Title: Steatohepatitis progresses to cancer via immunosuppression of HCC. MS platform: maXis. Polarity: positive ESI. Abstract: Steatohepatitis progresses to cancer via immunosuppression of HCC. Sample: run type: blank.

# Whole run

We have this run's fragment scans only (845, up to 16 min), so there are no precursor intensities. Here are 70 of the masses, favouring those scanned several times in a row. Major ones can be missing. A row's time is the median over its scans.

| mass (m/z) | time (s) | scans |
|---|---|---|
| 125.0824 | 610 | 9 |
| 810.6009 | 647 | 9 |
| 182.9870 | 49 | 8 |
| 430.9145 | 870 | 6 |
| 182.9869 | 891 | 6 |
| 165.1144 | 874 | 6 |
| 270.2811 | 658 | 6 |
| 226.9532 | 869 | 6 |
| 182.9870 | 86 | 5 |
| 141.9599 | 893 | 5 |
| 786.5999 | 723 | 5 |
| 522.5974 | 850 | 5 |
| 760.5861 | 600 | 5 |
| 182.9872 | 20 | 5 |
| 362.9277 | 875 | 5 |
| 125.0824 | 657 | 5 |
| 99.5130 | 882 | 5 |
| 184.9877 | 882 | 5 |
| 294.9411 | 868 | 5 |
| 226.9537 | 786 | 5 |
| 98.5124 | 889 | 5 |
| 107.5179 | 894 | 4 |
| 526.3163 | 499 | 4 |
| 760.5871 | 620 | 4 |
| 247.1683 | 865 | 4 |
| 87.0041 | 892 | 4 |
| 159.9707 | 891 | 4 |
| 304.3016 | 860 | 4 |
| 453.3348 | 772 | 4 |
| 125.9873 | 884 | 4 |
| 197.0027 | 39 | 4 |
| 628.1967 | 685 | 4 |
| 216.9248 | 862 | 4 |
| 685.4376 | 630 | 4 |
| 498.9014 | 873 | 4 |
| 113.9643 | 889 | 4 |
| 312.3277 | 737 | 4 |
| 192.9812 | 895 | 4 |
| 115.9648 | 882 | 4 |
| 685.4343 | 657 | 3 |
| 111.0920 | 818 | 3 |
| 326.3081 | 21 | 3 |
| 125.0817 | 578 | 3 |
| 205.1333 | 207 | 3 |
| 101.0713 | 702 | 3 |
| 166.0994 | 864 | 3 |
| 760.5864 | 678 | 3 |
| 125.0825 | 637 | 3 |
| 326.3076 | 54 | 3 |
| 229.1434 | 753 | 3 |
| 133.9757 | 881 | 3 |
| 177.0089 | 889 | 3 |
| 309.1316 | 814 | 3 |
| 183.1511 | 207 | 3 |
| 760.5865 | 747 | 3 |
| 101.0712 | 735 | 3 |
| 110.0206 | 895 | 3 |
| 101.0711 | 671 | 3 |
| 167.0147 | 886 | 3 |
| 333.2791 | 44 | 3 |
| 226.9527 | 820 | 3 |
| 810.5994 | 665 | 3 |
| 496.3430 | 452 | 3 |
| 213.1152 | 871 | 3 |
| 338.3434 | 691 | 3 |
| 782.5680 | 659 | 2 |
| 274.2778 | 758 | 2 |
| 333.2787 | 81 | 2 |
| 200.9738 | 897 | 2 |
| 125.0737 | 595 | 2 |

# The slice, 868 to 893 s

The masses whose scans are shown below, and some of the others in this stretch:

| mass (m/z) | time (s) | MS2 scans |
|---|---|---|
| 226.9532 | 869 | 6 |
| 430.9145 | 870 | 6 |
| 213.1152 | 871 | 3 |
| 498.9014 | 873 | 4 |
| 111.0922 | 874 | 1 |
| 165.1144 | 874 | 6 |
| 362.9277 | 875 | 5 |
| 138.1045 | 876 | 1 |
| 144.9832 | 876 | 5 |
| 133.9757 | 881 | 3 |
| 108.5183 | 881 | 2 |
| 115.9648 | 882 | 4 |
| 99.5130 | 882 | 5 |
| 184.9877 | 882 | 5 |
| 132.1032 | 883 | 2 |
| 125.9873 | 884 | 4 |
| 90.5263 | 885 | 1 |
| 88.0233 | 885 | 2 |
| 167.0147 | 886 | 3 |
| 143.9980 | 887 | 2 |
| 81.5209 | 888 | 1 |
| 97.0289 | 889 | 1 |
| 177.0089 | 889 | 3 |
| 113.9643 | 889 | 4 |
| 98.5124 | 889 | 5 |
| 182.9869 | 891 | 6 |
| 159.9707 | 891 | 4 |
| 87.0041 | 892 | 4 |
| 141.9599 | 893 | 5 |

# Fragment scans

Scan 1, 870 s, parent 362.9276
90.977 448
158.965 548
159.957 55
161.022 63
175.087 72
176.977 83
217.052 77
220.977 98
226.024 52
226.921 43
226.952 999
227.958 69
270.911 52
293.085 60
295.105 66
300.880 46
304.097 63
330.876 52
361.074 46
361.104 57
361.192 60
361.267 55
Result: Reads as salt cluster ion. A better scan would help confirm this.

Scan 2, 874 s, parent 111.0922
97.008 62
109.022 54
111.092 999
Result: Best ion formula, uncertain: C6H11N2+. A better scan would help confirm this.

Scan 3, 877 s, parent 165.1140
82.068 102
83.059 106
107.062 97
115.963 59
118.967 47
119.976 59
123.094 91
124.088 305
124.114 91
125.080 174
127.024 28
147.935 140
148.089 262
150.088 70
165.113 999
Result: The ion is C8H13N4+. A better scan would help confirm this.

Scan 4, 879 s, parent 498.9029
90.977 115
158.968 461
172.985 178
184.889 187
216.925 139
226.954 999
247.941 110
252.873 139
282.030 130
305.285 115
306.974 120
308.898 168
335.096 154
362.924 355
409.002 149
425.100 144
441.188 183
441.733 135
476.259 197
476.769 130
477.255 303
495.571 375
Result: Reads as salt cluster ion. A better scan would help confirm this.

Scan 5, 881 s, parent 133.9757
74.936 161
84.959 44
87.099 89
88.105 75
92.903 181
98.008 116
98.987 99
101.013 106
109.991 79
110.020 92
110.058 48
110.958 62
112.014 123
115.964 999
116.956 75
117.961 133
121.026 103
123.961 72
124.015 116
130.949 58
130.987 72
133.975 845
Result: Reads as nickel adduct ion (NiC2H6NO2+). A better scan would help confirm this.

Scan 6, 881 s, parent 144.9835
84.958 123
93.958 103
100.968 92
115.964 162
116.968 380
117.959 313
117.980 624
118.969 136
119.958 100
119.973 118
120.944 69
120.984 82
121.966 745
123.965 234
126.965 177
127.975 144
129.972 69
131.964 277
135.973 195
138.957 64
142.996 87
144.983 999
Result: Reads as inorganic or metal-containing ion.

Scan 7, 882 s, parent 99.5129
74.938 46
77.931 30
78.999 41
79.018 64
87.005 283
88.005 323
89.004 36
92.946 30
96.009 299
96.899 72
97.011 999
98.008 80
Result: Unknown.

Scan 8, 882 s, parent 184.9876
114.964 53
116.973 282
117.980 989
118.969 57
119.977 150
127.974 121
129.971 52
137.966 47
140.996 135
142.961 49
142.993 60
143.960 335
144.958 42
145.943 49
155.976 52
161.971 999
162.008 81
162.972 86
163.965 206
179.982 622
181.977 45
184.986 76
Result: Reads as inorganic or metal-containing ion.

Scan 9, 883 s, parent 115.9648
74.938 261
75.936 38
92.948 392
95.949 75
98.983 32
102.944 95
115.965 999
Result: Reads as inorganic or metal-containing ion.

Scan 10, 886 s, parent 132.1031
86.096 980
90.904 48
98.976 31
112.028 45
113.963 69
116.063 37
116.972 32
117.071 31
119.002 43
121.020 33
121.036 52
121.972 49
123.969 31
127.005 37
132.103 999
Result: Tentatively Leucine, CC(C)CC(N)C(=O)O or a related isomer (C6H13NO2, [M+H]+). A better scan would help confirm this.
Peaks: 132.103 C6H14NO2+ (precursor); 86.096 C5H12N+ (CH2O2 lost)

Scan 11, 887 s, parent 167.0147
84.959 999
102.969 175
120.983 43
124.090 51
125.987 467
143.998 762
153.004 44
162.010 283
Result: Reads as manganese adduct ion (MnC6H10NO+).

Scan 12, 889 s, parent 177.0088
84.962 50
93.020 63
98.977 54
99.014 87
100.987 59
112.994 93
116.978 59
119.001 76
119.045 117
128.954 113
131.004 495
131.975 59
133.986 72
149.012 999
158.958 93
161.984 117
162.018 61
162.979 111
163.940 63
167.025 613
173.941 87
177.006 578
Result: Reads as metal adduct ion. A better scan would help confirm this.

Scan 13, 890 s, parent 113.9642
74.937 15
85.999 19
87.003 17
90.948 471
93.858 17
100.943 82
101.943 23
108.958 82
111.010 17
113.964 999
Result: Reads as iron adduct ion (FeC2H4NO+).

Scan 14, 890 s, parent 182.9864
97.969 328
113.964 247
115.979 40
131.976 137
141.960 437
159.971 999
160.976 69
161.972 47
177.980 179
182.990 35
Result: Reads as inorganic or metal-containing ion.

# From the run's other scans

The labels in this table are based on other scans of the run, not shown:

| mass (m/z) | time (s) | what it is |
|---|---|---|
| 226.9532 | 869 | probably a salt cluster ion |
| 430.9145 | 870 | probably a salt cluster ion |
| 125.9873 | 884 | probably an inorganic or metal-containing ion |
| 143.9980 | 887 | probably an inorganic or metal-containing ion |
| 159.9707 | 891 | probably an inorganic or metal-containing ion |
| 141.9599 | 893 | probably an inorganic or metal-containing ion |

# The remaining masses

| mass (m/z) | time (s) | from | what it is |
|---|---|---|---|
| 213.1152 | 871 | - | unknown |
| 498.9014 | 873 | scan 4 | probably a salt cluster ion |
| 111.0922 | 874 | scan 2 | tentatively C6H11N2+ |
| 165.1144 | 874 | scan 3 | probably C8H13N4+ |
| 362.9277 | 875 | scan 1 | probably a salt cluster ion |
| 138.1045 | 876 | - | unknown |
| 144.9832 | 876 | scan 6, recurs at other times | probably an inorganic or metal-containing ion (perhaps background, or a peak's tail) |
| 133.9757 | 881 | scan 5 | probably a nickel adduct ion |
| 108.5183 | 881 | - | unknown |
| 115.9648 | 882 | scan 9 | probably an inorganic or metal-containing ion |
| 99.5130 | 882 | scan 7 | unknown |
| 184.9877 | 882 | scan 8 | probably an inorganic or metal-containing ion |
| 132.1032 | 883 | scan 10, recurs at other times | tentatively Leucine or an isomer, C6H13NO2 [M+H]+ (perhaps background, or a peak's tail) |
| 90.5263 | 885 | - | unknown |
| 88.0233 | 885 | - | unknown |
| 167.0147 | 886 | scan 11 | probably a manganese adduct ion |
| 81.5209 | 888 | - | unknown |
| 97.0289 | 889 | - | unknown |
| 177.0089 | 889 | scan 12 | probably a metal adduct ion |
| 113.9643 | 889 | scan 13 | probably an iron adduct ion |
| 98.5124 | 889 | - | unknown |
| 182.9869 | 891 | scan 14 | probably an inorganic or metal-containing ion |
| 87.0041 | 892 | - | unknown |